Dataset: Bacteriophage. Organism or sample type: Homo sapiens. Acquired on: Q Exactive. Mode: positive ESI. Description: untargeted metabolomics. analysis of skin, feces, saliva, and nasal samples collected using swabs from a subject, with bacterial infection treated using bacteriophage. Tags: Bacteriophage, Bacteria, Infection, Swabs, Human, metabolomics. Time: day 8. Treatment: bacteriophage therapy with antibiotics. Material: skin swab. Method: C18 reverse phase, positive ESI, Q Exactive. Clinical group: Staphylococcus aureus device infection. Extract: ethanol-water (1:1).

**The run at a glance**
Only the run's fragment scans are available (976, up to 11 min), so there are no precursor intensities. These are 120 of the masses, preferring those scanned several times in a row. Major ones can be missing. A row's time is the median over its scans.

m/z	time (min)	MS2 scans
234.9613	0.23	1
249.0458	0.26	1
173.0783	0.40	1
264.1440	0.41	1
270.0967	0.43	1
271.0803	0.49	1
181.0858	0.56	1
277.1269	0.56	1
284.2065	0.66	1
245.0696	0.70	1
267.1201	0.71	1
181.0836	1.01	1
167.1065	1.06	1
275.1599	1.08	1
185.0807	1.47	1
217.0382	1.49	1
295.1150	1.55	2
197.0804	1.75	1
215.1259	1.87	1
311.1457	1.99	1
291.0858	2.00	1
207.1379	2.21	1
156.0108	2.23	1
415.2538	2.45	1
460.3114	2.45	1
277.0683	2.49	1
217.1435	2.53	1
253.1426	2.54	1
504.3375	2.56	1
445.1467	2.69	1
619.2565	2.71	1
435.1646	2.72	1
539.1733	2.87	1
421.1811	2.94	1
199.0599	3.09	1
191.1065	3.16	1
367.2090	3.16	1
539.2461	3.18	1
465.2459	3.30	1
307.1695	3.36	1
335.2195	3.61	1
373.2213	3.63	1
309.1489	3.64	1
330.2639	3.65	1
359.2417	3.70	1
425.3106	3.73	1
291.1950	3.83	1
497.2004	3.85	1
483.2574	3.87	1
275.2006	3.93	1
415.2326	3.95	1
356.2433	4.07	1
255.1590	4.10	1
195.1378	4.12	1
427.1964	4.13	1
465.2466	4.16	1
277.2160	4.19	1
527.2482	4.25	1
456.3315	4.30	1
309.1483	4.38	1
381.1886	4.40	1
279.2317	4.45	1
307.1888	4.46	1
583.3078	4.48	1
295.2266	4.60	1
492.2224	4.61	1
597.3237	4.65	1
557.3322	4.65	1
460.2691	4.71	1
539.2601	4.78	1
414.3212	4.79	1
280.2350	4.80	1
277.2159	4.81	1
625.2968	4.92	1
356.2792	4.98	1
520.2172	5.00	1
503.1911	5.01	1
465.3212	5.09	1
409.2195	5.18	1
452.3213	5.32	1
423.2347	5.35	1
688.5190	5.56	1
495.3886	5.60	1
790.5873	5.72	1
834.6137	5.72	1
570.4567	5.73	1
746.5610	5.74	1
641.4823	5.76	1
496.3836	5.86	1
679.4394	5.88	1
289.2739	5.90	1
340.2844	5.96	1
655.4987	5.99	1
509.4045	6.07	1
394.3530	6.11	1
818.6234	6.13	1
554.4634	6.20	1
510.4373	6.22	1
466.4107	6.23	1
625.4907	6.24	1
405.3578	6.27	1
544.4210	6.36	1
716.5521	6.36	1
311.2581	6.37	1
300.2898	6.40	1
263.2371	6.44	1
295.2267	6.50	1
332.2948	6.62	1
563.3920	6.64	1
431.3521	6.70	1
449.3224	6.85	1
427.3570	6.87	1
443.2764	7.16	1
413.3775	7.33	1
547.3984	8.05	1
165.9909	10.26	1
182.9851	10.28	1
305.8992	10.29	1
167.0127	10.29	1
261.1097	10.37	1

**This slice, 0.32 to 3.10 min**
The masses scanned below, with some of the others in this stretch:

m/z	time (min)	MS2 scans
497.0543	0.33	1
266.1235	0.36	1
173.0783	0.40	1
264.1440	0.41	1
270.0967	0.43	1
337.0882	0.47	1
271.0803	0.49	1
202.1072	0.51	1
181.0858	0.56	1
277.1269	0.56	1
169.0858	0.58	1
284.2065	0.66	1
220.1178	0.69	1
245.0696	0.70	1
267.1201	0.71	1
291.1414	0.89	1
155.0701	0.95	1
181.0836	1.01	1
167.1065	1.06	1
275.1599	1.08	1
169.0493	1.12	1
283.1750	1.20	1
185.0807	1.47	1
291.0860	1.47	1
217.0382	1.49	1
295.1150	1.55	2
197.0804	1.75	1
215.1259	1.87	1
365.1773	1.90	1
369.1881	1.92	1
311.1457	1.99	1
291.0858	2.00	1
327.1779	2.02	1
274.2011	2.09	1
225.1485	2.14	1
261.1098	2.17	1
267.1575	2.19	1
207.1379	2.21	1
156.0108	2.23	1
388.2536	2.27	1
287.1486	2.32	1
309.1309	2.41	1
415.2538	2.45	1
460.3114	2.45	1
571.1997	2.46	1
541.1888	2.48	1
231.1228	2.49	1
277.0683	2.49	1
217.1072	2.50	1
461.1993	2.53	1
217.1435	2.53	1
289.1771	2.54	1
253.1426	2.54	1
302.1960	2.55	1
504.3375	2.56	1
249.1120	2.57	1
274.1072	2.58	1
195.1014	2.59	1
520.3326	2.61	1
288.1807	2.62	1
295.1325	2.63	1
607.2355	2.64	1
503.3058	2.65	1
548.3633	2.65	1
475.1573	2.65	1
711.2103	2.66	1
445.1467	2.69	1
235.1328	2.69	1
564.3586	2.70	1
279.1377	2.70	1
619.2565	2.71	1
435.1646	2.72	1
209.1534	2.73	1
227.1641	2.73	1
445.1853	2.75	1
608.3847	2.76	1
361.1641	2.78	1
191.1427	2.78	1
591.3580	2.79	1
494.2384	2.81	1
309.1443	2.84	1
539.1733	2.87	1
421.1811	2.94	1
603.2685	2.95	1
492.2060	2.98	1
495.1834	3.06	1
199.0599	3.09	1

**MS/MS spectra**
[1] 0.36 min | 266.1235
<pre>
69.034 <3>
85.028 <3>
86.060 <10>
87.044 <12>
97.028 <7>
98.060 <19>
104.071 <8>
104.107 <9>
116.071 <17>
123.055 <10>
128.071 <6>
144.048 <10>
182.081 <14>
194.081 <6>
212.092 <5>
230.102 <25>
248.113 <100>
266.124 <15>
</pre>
[M+H]+ of C10H19NO7; a weak lead is 1-[(3-carboxypropyl)amino]-1-deoxy-fructofuranose, O=C(O)CCCNCC1(O)OC(CO)C(O)C1O or something close to it. Estimated probability 0.51.
Peak assignments: 86.060 C4H8NO+ (C6H12O6 lost); 87.044 C4H7O2+ (C6H13NO5 lost); 97.028 C5H5O2+; 98.060 C5H8NO+ (C5H12O6 lost); 104.071 C4H10NO2+ (C6H10O5 lost); 104.107 C5H14NO+ (C5H6O6 lost); 116.071 C5H10NO2+ (C5H10O5 lost); 128.071 C6H10NO2+ (C4H10O5 lost); 182.081 C9H12NO3+; 194.081 C10H12NO3+; 212.092 C10H14NO4+ (3 H2O lost); 230.102 C10H16NO5+ (2 H2O lost); 248.113 C10H18NO6+ (H2O lost); 266.124 C10H20NO7+ precursor
Structure candidates for C10H19NO7 [M+H]+, most likely first: 1-[(3-carboxypropyl)amino]-1-deoxy-fructofuranose, O=C(O)CCCNCC1(O)OC(CO)C(O)C1O (0.37); O=C(O)CCCNCC1(O)OCC(O)C(O)C1O (0.03); not listed (0.60)

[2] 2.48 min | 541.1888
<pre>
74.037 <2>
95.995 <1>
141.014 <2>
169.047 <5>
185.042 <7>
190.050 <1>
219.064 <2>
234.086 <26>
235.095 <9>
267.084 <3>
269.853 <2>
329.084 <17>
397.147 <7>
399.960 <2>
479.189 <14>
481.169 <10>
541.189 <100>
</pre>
C23H34NaO13+; most likely C23H34O13 as [M+Na]+. No structure assigned. Estimated probability 0.99.
Peak assignments: 169.047 C6H10NaO4+; 185.042 C6H10NaO5+; 234.086 C11H15NaO4+•; 235.095 C11H16NaO4+; 267.084 C11H16NaO6+; 329.084 C12H18NaO9+; 397.147 C17H26NaO9+ (C6H8O4 lost); 479.189 C22H32NaO10+ (CH2O3 lost); 481.169 C21H30NaO11+ (C2H4O2 lost); 541.189 C23H34NaO13+ precursor
Structure candidates for C23H34O13 [M+Na]+, most likely first: COc1cc(CCCO)cc(OC)c1OC1OC(COC(=O)CC(C)(O)CC(=O)O)C(O)C(O)C1O (in silico) (0.21); not listed (0.79)

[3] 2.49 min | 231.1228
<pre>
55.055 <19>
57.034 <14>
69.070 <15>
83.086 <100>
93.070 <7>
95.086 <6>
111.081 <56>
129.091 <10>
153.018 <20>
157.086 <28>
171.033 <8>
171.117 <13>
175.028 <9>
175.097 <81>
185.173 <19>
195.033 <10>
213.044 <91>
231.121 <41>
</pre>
Ion formula C11H19O5+; adduct and structure open. Estimated probability 0.99.
Peak assignments: 55.055 C4H7+ (C7H12O5 lost); 57.034 C3H5O+ (C8H14O4 lost); 69.070 C5H9+ (C6H10O5 lost); 83.086 C6H11+ (C5H8O5 lost); 93.070 C7H9+ (C4H10O5 lost); 95.086 C7H11+ (C4H8O5 lost); 111.081 C7H11O+ (C4H8O4 lost); 129.091 C7H13O2+ (C4H6O3 lost); 157.086 C8H13O3+ (C3H6O2 lost); 175.097 C8H15O4+ (C3H4O lost); 231.121 C11H19O5+ precursor
Structure candidates for C11H18O5 [M+H]+, most likely first: 8-(oxiran-2-ylmethoxy)-8-oxooctanoic acid, O=C(O)CCCCCCC(=O)OCC1CO1 (0.26); not listed (0.74)

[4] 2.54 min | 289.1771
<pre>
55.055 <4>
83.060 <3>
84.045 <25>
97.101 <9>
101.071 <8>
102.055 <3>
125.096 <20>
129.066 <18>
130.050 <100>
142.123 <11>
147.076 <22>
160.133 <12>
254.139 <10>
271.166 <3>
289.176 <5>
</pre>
Fragments with one fitting formula: 160.133 C8H18NO2+, 147.076 C5H11N2O3+, 142.123 C8H16NO+, 130.050 C5H8NO3+, 129.066 C5H9N2O2+, 125.096 C8H13O+, 101.071 C4H9N2O+, 97.101 C7H13+, 84.045 C4H6NO+. Often a marker: 84.045 (glutamate or glutamine fragment); isomers are possible.

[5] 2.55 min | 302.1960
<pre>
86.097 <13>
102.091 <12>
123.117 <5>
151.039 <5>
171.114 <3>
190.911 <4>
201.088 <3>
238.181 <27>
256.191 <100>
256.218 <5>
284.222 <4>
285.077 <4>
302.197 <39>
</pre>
C15H28NO5+; most likely C15H27NO5 as [M+H]+. No structure assigned. Estimated probability 0.95.
Peak assignments: 86.097 C5H12N+; 102.091 C5H12NO+; 123.117 C9H15+ (C6H13NO5 lost); 151.039 C8H7O3+; 238.181 C14H24NO2+ (CH2O2 + H2O lost); 256.191 C14H26NO3+ (CH2O2 lost); 302.197 C15H28NO5+ precursor

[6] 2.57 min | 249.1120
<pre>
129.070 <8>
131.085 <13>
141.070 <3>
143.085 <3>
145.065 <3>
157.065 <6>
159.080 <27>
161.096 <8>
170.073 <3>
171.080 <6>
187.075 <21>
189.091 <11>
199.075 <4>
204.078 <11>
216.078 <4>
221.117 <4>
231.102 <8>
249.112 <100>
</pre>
Ion formula C14H17O4+; adduct and structure open. Estimated probability 1.00.
Peak assignments: 129.070 C10H9+ (C4H8O4 lost); 131.085 C10H11+ (C4H6O4 lost); 141.070 C11H9+ (C3H8O4 lost); 143.085 C11H11+ (C3H6O4 lost); 145.065 C10H9O+ (C4H8O3 lost); 157.065 C11H9O+ (C3H8O3 lost); 159.080 C11H11O+ (C3H6O3 lost); 161.096 C11H13O+ (C3H4O3 lost); 170.073 C12H10O+•; 171.080 C12H11O+ (C2H6O3 lost); 187.075 C12H11O2+ (C2H6O2 lost); 189.091 C12H13O2+ (C2H4O2 lost); 199.075 C13H11O2+; 204.078 C12H12O3+•; 216.078 C13H12O3+•; 221.117 C13H17O3+ (CO lost); 231.102 C14H15O3+ (H2O lost); 249.112 C14H17O4+ precursor

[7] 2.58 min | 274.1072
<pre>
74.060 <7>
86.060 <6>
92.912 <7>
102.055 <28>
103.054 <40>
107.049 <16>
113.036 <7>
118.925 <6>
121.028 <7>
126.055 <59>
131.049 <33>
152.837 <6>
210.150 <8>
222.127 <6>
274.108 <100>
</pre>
Ion formula C15H16NO4+; adduct and structure open. Estimated probability 1.00.
Peak assignments: 74.060 C3H8NO+; 86.060 C4H8NO+ (C11H8O3 lost); 102.055 C4H8NO2+ (C11H8O2 lost); 103.054 C8H7+ (C7H9NO4 lost); 107.049 C7H7O+ (C8H9NO3 lost); 121.028 C7H5O2+ (C8H11NO2 lost); 126.055 C6H8NO2+ (C9H8O2 lost); 131.049 C9H7O+ (C6H9NO3 lost); 274.108 C15H16NO4+ precursor
Structure candidates for C15H15NO4 [M+H]+, most likely first: Cc1cc(O)cc(=O)n1C(Cc1ccccc1)C(=O)O (0.18); Cc1c(O)c(=O)ccn1C(Cc1ccccc1)C(=O)O (0.16); not listed (0.66)

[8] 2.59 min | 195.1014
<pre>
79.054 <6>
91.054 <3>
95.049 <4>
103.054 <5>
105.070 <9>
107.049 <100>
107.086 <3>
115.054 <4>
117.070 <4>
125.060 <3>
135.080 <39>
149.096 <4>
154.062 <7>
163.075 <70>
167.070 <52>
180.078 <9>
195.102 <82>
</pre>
Ion formula C11H15O3+; adduct and structure open. Estimated probability 1.00.
Peak assignments: 79.054 C6H7+ (C5H8O3 lost); 103.054 C8H7+ (C3H8O3 lost); 105.070 C8H9+ (C3H6O3 lost); 107.049 C7H7O+ (C4H8O2 lost); 135.080 C9H11O+ (C2H4O2 lost); 149.096 C10H13O+ (CH2O2 lost); 163.075 C10H11O2+ (CH4O lost); 167.070 C9H11O3+ (C2H4 lost); 195.102 C11H15O3+ precursor

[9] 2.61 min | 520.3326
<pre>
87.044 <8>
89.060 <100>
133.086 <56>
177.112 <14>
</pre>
Putatively undecaethylene glycol (C22H46O12, [M+NH4]+): OCCOCCOCCOCCOCCOCCOCCOCCOCCOCCOCCO.
Peak assignments: 87.044 C4H7O2+; 89.060 C4H9O2+; 133.086 C6H13O3+; 177.112 C8H17O4+

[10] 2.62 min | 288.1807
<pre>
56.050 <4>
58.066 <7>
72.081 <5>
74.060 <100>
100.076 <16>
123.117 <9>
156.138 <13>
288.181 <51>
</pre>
C14H26NO5+; most likely C14H25NO5 as [M+H]+. No structure assigned. Estimated probability 0.99.
Peak assignments: 58.066 C3H8N+; 72.081 C4H10N+; 74.060 C3H8NO+; 100.076 C5H10NO+ (C9H16O4 lost); 123.117 C9H15+ (C5H11NO5 lost); 156.138 C9H18NO+ (C5H8O4 lost); 288.181 C14H26NO5+ precursor
Structure candidates for C14H25NO5 [M+H]+, most likely first: COC(=O)CCC(=O)OC1CC(C)(C)N(O)C(C)(C)C1 (0.16); CC1(C)CC(OC(=O)CCCC(=O)O)CC(C)(C)N1O (in silico) (0.11); CC(CC(=O)O)C(=O)OC1CC(C)(C)N(O)C(C)(C)C1 (0.04); not listed (0.69)

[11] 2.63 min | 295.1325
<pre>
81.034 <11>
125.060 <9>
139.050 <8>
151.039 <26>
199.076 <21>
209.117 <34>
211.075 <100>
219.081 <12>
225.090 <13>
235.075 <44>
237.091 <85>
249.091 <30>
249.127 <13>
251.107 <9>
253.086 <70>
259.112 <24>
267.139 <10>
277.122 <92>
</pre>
Ion formula C19H19O3+; adduct and structure open. Estimated probability 1.00.
Peak assignments: 81.034 C5H5O+; 125.060 C7H9O2+ (C12H10O lost); 151.039 C8H7O3+ (C11H12 lost); 199.076 C13H11O2+ (C6H8O lost); 211.075 C14H11O2+ (C5H8O lost); 219.081 C16H11O+ (C3H8O2 lost); 235.075 C16H11O2+ (C3H8O lost); 237.091 C16H13O2+ (C3H6O lost); 249.091 C17H13O2+ (C2H6O lost); 249.127 C18H17O+ (CH2O2 lost); 251.107 C17H15O2+ (C2H4O lost); 253.086 C16H13O3+ (C3H6 lost); 259.112 C19H15O+ (2 H2O lost); 267.139 C18H19O2+ (CO lost); 277.122 C19H17O2+ (H2O lost)

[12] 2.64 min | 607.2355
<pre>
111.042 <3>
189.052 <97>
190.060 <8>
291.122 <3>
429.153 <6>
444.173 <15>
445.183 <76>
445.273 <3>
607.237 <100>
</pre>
C28H40NaO13+; most likely C28H40O13 as [M+Na]+. No structure assigned. Estimated probability 0.97.
Peak assignments: 189.052 C9H10NaO3+; 429.153 C21H26NaO8+ (C7H14O5 lost); 445.183 C22H30NaO8+ (C6H10O5 lost); 607.237 C28H40NaO13+ precursor
Structure candidates for C28H40O13 [M+Na]+, most likely first: COc1cc(CC(CO)C(CO)Cc2cc(OC)c(OC3OC(CO)C(O)C(O)C3O)c(OC)c2)cc(OC)c1O (0.45); COCC(Cc1cc(OC)c(O)c(OC)c1)C(COC1OC(CO)C(O)C(O)C1O)Cc1cc(O)c(O)c(OC)c1 (0.04); COc1cc(CC(CO)C(COC2OC(CO)C(O)C(O)C2O)Cc2cc(OC)c(O)c(OC)c2)cc(OC)c1O (0.03); not listed (0.48)

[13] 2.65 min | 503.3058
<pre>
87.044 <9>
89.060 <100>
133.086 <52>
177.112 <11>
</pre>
Appears at about the same time as scan 9, and the two masses fit one molecule, C22H46O12, as [M+NH4]+ there and [M+H]+ here. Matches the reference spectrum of undecaethylene glycol. Formula C22H46O12, ion [M+H]+, structure OCCOCCOCCOCCOCCOCCOCCOCCOCCOCCOCCO. Isomers are not excluded.
Peak assignments: 87.044 C4H7O2+; 89.060 C4H9O2+; 133.086 C6H13O3+; 177.112 C8H17O4+

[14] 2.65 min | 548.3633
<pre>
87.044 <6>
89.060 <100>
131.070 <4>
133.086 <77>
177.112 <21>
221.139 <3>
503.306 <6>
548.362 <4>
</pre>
C24H54NO12+; most likely C24H50O12 as [M+NH4]+. No structure assigned. Estimated probability 0.95. Likely class: Organooxygen compounds.
Peak assignments: 87.044 C4H7O2+; 89.060 C4H9O2+; 131.070 C6H11O3+; 133.086 C6H13O3+; 177.112 C8H17O4+; 503.306 C22H47O12+ (C2H7N lost); 548.362 C24H54NO12+ precursor
Structure candidates for C24H50O12 [M+NH4]+, most likely first: CCOCCOCCOCCOCCOCCOCCOCCOCCOCCOCCOCCO (in silico) (0.13); not listed (0.87)

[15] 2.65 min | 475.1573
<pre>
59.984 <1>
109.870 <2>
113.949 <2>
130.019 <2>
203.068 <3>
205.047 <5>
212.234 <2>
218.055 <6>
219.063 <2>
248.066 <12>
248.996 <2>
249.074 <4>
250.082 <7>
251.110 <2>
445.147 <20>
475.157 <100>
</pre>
C22H28NaO10+; most likely C22H28O10 as [M+Na]+. No structure assigned. Estimated probability 0.97.
Peak assignments: 203.068 C10H12NaO3+; 205.047 C9H10NaO4+; 218.055 C10H11NaO4+•; 219.063 C10H12NaO4+; 248.066 C11H13NaO5+•; 249.074 C11H14NaO5+; 250.082 C11H15NaO5+•; 445.147 C21H26NaO9+ (CH2O lost); 475.157 C22H28NaO10+ precursor
Structure candidates for C22H28O10 [M+Na]+, most likely first: COc1cc(C(O)C(CO)Oc2c(OC)cc(C(=O)CCO)cc2OC)cc(OC)c1O (in silico) (0.11); COc1cc(C(O)C(CO)Oc2c(OC)cc(C3OC3CO)cc2OC)cc(OC)c1O (in silico) (0.03); not listed (0.86)

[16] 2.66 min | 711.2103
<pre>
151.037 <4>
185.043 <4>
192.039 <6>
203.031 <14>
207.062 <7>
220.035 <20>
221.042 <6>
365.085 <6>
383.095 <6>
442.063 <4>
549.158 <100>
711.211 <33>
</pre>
C30H40NaO18+; most likely C30H40O18 as [M+Na]+. No structure assigned. Estimated probability 0.97.
Peak assignments: 203.031 C9H8NaO4+; 207.062 C9H12NaO4+; 220.035 C9H9NaO5+•; 221.042 C9H10NaO5+; 365.085 C15H18NaO9+; 383.095 C15H20NaO10+; 549.158 C24H30NaO13+ (C6H10O5 lost); 711.211 C30H40NaO18+ precursor
Structure candidates for C30H40O18 [M+Na]+, most likely first: COc1cc(OC2OC(COC(=O)c3cc(OC)c(OC4OC(CO)C(O)C(O)C4O)c(OC)c3)C(O)C(O)C2O)cc(OC)c1OC (in silico) (0.13); COc1cc(C(=O)OCC2OC(Oc3c(OC)cc(CO)cc3OC)C(O)C(O)C2O)cc(OC)c1OC1OC(CO)C(O)C(O)C1O (in silico) (0.08); not listed (0.79)

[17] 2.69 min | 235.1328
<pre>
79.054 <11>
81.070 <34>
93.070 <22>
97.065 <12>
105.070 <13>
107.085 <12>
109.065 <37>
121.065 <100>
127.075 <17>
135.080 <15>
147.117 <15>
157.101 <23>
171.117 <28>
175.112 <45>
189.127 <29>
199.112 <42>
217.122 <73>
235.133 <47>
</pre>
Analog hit: Rupestonic acid | C=C(C(=O)O)C1CCC(C)C2CC(=O)C(C)=C2C1 | [M+H]+ | delta -14.0157 | -CH2. That gives C14H18O3 ([M+H]+). Most simply one CH2 fewer (demethylated form or lower homolog), position undetermined. The formula is firmer than the structure.
Peak assignments: 79.054 C6H7+ (C8H12O3 lost); 81.070 C6H9+ (C8H10O3 lost); 93.070 C7H9+ (C7H10O3 lost); 97.065 C6H9O+ (C8H10O2 lost); 105.070 C8H9+ (C6H10O3 lost); 107.085 C8H11+ (C6H8O3 lost); 109.065 C7H9O+ (C7H10O2 lost); 121.065 C8H9O+ (C6H10O2 lost); 135.080 C9H11O+ (C5H8O2 lost); 147.117 C11H15+ (C3H4O3 lost); 157.101 C12H13+ (C2H6O3 lost); 171.117 C13H15+ (CH2O2 + H2O lost); 175.112 C12H15O+ (C2H4O2 lost); 189.127 C13H17O+ (CH2O2 lost); 199.112 C14H15O+ (2 H2O lost); 217.122 C14H17O2+ (H2O lost); 235.133 C14H19O3+ precursor

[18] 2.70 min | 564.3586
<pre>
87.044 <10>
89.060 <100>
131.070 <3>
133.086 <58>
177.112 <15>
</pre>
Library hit: dodecaethylene glycol; C24H50O13; [M+NH4]+; OCCOCCOCCOCCOCCOCCOCCOCCOCCOCCOCCOCCO.
Peak assignments: 87.044 C4H7O2+; 89.060 C4H9O2+; 131.070 C6H11O3+; 133.086 C6H13O3+; 177.112 C8H17O4+

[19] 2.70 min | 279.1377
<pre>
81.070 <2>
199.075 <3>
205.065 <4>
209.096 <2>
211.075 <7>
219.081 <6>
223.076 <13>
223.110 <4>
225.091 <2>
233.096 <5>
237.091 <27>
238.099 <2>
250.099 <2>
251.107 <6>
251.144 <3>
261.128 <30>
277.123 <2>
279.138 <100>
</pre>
Ion formula C19H19O2+; adduct and structure open. Estimated probability 1.00.
Peak assignments: 81.070 C6H9+ (C13H10O2 lost); 199.075 C13H11O2+ (C6H8 lost); 205.065 C15H9O+ (C4H10O lost); 209.096 C15H13O+ (C4H6O lost); 211.075 C14H11O2+ (C5H8 lost); 219.081 C16H11O+ (C3H8O lost); 223.076 C15H11O2+ (C4H8 lost); 225.091 C15H13O2+ (C4H6 lost); 233.096 C17H13O+ (C2H6O lost); 237.091 C16H13O2+ (C3H6 lost); 251.107 C17H15O2+ (C2H4 lost); 251.144 C18H19O+ (CO lost); 261.128 C19H17O+ (H2O lost); 279.138 C19H19O2+ precursor

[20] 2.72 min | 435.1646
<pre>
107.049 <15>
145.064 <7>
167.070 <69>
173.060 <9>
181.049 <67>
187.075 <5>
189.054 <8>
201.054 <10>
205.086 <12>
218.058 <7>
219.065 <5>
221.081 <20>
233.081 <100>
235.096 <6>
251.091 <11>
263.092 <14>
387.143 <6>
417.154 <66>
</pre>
C22H27O9+; most likely C22H26O9 as [M+H]+. No structure assigned. Estimated probability 1.00.
Peak assignments: 107.049 C7H7O+; 145.064 C10H9O+; 167.070 C9H11O3+; 173.060 C11H9O2+; 181.049 C9H9O4+; 187.075 C12H11O2+; 189.054 C11H9O3+; 201.054 C12H9O3+; 205.086 C12H13O3+; 219.065 C12H11O4+; 221.081 C12H13O4+; 233.081 C13H13O4+; 235.096 C13H15O4+; 251.091 C13H15O5+ (C9H12O4 lost); 263.092 C14H15O5+ (C8H12O4 lost); 417.154 C22H25O8+ (H2O lost)
Structure candidates for C22H26O9 [M+H]+, most likely first: Ciwujiatone, COc1cc(C(=O)C2COC(c3cc(OC)c(O)c(OC)c3)C2CO)cc(OC)c1O (0.45); COc1cc(C2OCC3C2COC3(O)c2cc(OC)c(O)c(OC)c2)cc(OC)c1O (in silico) (0.03); not listed (0.52)

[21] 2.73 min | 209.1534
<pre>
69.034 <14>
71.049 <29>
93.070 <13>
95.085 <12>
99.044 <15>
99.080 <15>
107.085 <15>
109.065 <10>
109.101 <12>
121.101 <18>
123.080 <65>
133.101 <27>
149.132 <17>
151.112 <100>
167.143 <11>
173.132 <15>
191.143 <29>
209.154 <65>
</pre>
Ion formula C13H21O2+; adduct and structure open. Estimated probability 1.00.
Peak assignments: 69.034 C4H5O+ (C9H16O lost); 71.049 C4H7O+ (C9H14O lost); 93.070 C7H9+ (C6H12O2 lost); 95.085 C7H11+ (C6H10O2 lost); 99.044 C5H7O2+ (C8H14 lost); 99.080 C6H11O+ (C7H10O lost); 107.085 C8H11+ (C5H10O2 lost); 109.065 C7H9O+ (C6H12O lost); 109.101 C8H13+ (C5H8O2 lost); 121.101 C9H13+ (C4H8O2 lost); 123.080 C8H11O+ (C5H10O lost); 133.101 C10H13+ (C3H8O2 lost); 149.132 C11H17+ (C2H4O2 lost); 151.112 C10H15O+ (C3H6O lost); 167.143 C11H19O+ (C2H2O lost); 173.132 C13H17+ (2 H2O lost); 191.143 C13H19O+ (H2O lost); 209.154 C13H21O2+ precursor

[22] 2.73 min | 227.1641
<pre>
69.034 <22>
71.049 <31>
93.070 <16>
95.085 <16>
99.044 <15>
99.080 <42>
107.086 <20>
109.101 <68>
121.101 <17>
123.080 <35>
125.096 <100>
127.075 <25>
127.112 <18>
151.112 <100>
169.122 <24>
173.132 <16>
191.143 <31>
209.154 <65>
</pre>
C13H23O3+; most likely C13H22O3 as [M+H]+. No structure assigned. Estimated probability 0.88.
Peak assignments: 69.034 C4H5O+ (C9H18O2 lost); 71.049 C4H7O+ (C9H16O2 lost); 93.070 C7H9+ (C6H14O3 lost); 95.085 C7H11+ (C6H12O3 lost); 99.044 C5H7O2+ (C8H16O lost); 99.080 C6H11O+ (C7H12O2 lost); 107.086 C8H11+ (C5H12O3 lost); 109.101 C8H13+ (C5H10O3 lost); 121.101 C9H13+ (C4H10O3 lost); 123.080 C8H11O+ (C5H12O2 lost); 125.096 C8H13O+ (C5H10O2 lost); 127.075 C7H11O2+ (C6H12O lost); 127.112 C8H15O+ (C5H8O2 lost); 151.112 C10H15O+ (C3H8O2 lost); 169.122 C10H17O2+ (C3H6O lost); 173.132 C13H17+ (3 H2O lost); 191.143 C13H19O+ (2 H2O lost); 209.154 C13H21O2+ (H2O lost)
Structure candidates for C13H22O3 [M+H]+, most likely first: 6,6-dimethyl-2,5,10-undecanetrione, CC(=O)CCCC(C)(C)C(=O)CCC(C)=O (0.16); not listed (0.84)

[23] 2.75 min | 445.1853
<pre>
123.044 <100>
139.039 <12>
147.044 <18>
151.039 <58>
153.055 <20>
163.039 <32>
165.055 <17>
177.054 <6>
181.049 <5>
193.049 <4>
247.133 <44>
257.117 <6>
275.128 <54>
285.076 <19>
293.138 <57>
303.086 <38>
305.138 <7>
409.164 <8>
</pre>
Ion formula C24H29O8+; adduct and structure open. Estimated probability 0.97.
Peak assignments: 123.044 C7H7O2+; 139.039 C7H7O3+; 147.044 C9H7O2+; 151.039 C8H7O3+; 153.055 C8H9O3+; 163.039 C9H7O3+; 165.055 C9H9O3+; 177.054 C10H9O3+; 181.049 C9H9O4+; 193.049 C10H9O4+; 247.133 C15H19O3+ (C9H10O5 lost); 257.117 C16H17O3+ (C8H12O5 lost); 275.128 C16H19O4+ (C8H10O4 lost); 285.076 C16H13O5+ (C8H16O3 lost); 293.138 C16H21O5+ (C8H8O3 lost); 303.086 C16H15O6+ (C8H14O2 lost); 305.138 C17H21O5+ (C7H8O3 lost); 409.164 C24H25O6+ (2 H2O lost)

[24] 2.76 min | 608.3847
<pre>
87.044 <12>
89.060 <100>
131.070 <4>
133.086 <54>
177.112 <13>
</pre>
Tentative: HO-PEG13-OH (C26H54O14, [M+NH4]+), OCCOCCOCCOCCOCCOCCOCCOCCOCCOCCOCCOCCOCCO, or a close isomer.
Peak assignments: 87.044 C4H7O2+; 89.060 C4H9O2+; 133.086 C6H13O3+; 177.112 C8H17O4+

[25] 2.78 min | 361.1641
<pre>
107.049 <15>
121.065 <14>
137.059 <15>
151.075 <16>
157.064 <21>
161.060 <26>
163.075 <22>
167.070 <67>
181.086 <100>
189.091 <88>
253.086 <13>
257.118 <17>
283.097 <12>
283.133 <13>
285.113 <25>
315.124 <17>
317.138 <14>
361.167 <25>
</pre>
Ion formula C20H25O6+; adduct and structure open. Estimated probability 1.00.
Peak assignments: 107.049 C7H7O+; 121.065 C8H9O+; 137.059 C8H9O2+; 151.075 C9H11O2+; 157.064 C11H9O+; 161.060 C10H9O2+; 163.075 C10H11O2+ (C10H14O4 lost); 167.070 C9H11O3+ (C11H14O3 lost); 181.086 C10H13O3+ (C10H12O3 lost); 189.091 C12H13O2+ (C8H12O4 lost); 257.118 C16H17O3+ (C4H8O3 lost); 283.097 C17H15O4+; 283.133 C18H19O3+ (C2H6O3 lost); 285.113 C17H17O4+ (C3H8O2 lost); 315.124 C18H19O5+ (C2H6O lost); 317.138 C18H21O5+ (C2H4O lost); 361.167 C20H25O6+ precursor

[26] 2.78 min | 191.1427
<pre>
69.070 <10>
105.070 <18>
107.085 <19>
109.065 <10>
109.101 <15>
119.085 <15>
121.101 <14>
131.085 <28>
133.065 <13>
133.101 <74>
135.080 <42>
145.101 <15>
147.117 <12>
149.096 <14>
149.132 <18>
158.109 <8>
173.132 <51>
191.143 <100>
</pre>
Appears at about the same time as scan 22, and the two masses fit one molecule, C13H22O3, as [M+H]+ there and [M+H-2H2O]+ here. So this ion is probably C13H19O+.
Peak assignments: 69.070 C5H9+ (C8H10O lost); 105.070 C8H9+ (C5H10O lost); 107.085 C8H11+ (C5H8O lost); 109.065 C7H9O+ (C6H10 lost); 109.101 C8H13+ (C5H6O lost); 119.085 C9H11+ (C4H8O lost); 121.101 C9H13+ (C4H6O lost); 131.085 C10H11+ (C3H8O lost); 133.065 C9H9O+ (C4H10 lost); 133.101 C10H13+ (C3H6O lost); 135.080 C9H11O+ (C4H8 lost); 145.101 C11H13+ (C2H6O lost); 147.117 C11H15+ (C2H4O lost); 149.096 C10H13O+ (C3H6 lost); 149.132 C11H17+ (C2H2O lost); 158.109 C12H14+•; 173.132 C13H17+ (H2O lost); 191.143 C13H19O+ precursor

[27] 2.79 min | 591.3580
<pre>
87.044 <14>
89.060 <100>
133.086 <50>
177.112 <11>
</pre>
Appears at about the same time as scan 24, and the two masses fit one molecule, C26H54O14, as [M+NH4]+ there and [M+H]+ here. Neutral formula C26H54O14 ([M+H]+); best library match HO-PEG13-OH, SMILES OCCOCCOCCOCCOCCOCCOCCOCCOCCOCCOCCOCCOCCO.
Peak assignments: 87.044 C4H7O2+; 89.060 C4H9O2+; 133.086 C6H13O3+; 177.112 C8H17O4+

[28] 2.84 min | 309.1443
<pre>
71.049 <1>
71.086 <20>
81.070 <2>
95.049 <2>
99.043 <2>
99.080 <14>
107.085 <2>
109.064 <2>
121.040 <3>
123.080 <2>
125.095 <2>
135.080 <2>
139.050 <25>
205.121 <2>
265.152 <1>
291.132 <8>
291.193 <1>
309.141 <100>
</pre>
Ranked ion formulas (unconfirmed): C15H21N2O5+, score 0.88. Top candidate: [M+H]+ of C15H20N2O5. If C15H21N2O5+: assigned product ions: 205.121 C13H17O2+, 139.050 C6H7N2O2+, 135.080 C9H11O+, 125.095 C8H13O+, 123.080 C8H11O+, 121.040 C6H5N2O+, 109.064 C7H9O+, 107.085 C8H11+, 99.080 C6H11O+, 99.043 C5H7O2+, 95.049 C6H7O+, 81.070 C6H9+, 71.086 C5H11+, 71.049 C4H7O+.

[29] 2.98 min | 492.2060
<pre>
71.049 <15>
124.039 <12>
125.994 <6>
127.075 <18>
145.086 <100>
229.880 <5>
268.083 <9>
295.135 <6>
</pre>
C21H34NO12+; most likely C21H30O12 as [M+NH4]+. No structure assigned. This scan alone may not settle the call. Estimated probability 0.84.
Peak assignments: 71.049 C4H7O+; 127.075 C7H11O2+; 145.086 C7H13O3+

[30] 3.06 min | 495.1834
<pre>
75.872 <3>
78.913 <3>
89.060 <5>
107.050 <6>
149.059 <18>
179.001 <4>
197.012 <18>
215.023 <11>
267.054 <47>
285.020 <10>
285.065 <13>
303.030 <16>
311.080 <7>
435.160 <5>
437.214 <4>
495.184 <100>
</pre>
Fragments with one fitting formula: 107.050 C7H7O+, 89.060 C4H9O2+.

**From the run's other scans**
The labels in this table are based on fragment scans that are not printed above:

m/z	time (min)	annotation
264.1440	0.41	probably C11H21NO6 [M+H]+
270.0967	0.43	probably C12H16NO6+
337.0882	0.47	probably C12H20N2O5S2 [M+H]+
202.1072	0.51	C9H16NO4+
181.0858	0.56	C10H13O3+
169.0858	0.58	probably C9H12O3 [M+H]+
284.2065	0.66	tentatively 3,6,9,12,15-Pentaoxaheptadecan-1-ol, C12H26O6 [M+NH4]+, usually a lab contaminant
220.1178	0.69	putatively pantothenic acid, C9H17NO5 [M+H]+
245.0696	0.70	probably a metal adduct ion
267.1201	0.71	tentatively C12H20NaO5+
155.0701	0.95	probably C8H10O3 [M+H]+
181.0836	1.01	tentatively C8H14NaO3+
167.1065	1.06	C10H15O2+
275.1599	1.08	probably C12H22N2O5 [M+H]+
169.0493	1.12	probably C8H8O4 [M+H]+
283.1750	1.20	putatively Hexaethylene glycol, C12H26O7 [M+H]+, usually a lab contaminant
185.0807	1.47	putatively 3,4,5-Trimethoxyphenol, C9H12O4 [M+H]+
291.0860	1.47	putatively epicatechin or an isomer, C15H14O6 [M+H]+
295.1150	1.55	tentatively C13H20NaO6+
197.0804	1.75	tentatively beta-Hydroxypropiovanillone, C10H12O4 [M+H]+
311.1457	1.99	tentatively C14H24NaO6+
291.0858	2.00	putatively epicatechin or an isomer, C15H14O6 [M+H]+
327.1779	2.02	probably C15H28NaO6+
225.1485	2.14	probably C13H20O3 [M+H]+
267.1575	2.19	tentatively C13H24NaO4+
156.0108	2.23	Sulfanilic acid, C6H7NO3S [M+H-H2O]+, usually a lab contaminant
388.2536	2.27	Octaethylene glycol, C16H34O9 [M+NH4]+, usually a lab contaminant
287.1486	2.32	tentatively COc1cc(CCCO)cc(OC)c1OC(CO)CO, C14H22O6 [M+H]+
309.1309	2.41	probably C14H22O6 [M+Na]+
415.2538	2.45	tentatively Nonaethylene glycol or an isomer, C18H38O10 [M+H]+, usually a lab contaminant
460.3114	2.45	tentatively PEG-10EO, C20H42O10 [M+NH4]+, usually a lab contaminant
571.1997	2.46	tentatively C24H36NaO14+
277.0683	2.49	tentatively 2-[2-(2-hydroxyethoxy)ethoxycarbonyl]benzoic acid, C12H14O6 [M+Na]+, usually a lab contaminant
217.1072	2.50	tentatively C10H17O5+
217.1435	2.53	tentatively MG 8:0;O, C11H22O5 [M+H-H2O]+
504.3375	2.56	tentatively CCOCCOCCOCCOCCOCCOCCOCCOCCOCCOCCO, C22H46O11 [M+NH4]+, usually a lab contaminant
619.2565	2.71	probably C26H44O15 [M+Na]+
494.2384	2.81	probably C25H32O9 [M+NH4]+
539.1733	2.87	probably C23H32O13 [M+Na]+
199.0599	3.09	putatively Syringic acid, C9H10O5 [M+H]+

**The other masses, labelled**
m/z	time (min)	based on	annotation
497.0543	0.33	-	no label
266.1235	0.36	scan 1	tentatively 1-[(3-carboxypropyl)amino]-1-deoxy-fructofuranose or an isomer, C10H19NO7 [M+H]+
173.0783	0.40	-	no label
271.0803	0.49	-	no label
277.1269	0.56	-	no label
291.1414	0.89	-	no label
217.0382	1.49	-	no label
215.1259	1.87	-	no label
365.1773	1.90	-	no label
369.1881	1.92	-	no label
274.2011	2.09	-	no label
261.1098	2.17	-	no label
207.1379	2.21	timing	probably [M+H-H2O]+ of the molecule that gives 225.1485 (C13H20O3)
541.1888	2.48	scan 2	probably C23H34O13 [M+Na]+
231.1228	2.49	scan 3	C11H19O5+
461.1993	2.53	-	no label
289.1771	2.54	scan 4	no label
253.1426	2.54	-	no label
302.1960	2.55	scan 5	probably C15H27NO5 [M+H]+
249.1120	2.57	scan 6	C14H17O4+
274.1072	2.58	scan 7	C15H16NO4+
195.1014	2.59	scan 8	C11H15O3+
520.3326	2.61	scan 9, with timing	probably [M+NH4]+ of the molecule that gives 503.3058 (putatively undecaethylene glycol), usually a lab contaminant
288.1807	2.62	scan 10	probably C14H25NO5 [M+H]+
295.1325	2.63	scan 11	C19H19O3+
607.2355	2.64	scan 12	probably C28H40O13 [M+Na]+
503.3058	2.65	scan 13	putatively undecaethylene glycol, C22H46O12 [M+H]+, usually a lab contaminant
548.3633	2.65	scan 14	probably C24H50O12 [M+NH4]+, in a PEG-type series, so probably a contaminant
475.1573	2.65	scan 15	probably C22H28O10 [M+Na]+
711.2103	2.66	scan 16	probably C30H40O18 [M+Na]+
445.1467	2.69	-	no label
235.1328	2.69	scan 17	probably C14H18O3 [M+H]+
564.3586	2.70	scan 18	putatively dodecaethylene glycol, C24H50O13 [M+NH4]+, usually a lab contaminant
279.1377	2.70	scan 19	C19H19O2+
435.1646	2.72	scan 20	probably C22H26O9 [M+H]+
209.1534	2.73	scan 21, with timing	probably [M+H-H2O]+ of the molecule that gives 227.1641 (C13H22O3)
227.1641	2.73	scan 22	probably C13H22O3 [M+H]+
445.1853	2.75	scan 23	C24H29O8+
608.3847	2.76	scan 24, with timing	probably [M+NH4]+ of the molecule that gives 591.3580 (putatively HO-PEG13-OH), usually a lab contaminant
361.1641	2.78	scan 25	C20H25O6+
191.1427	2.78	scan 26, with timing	probably [M+H-2H2O]+ of the molecule that gives 227.1641 (C13H22O3)
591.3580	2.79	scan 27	putatively HO-PEG13-OH, C26H54O14 [M+H]+, usually a lab contaminant
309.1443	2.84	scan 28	no label
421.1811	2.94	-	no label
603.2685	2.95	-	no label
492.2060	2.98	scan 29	probably C21H30O12 [M+NH4]+
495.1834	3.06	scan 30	no label

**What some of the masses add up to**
- At 2.14 min, 2 masses probably come from one molecule, C13H20O3: 225.1485 [M+H]+ and 207.1379 [M+H-H2O]+.
- At 2.65 min, 2 masses probably come from one molecule, putatively undecaethylene glycol (C22H46O12), usually a lab contaminant: 503.3058 [M+H]+ and 520.3326 [M+NH4]+.
- At 2.73 min, 3 masses probably come from one molecule, C13H22O3: 227.1641 [M+H]+, 209.1534 [M+H-H2O]+ and 191.1427 [M+H-2H2O]+.
- At 2.79 min, 2 masses probably come from one molecule, putatively HO-PEG13-OH (C26H54O14), usually a lab contaminant: 591.3580 [M+H]+ and 608.3847 [M+NH4]+.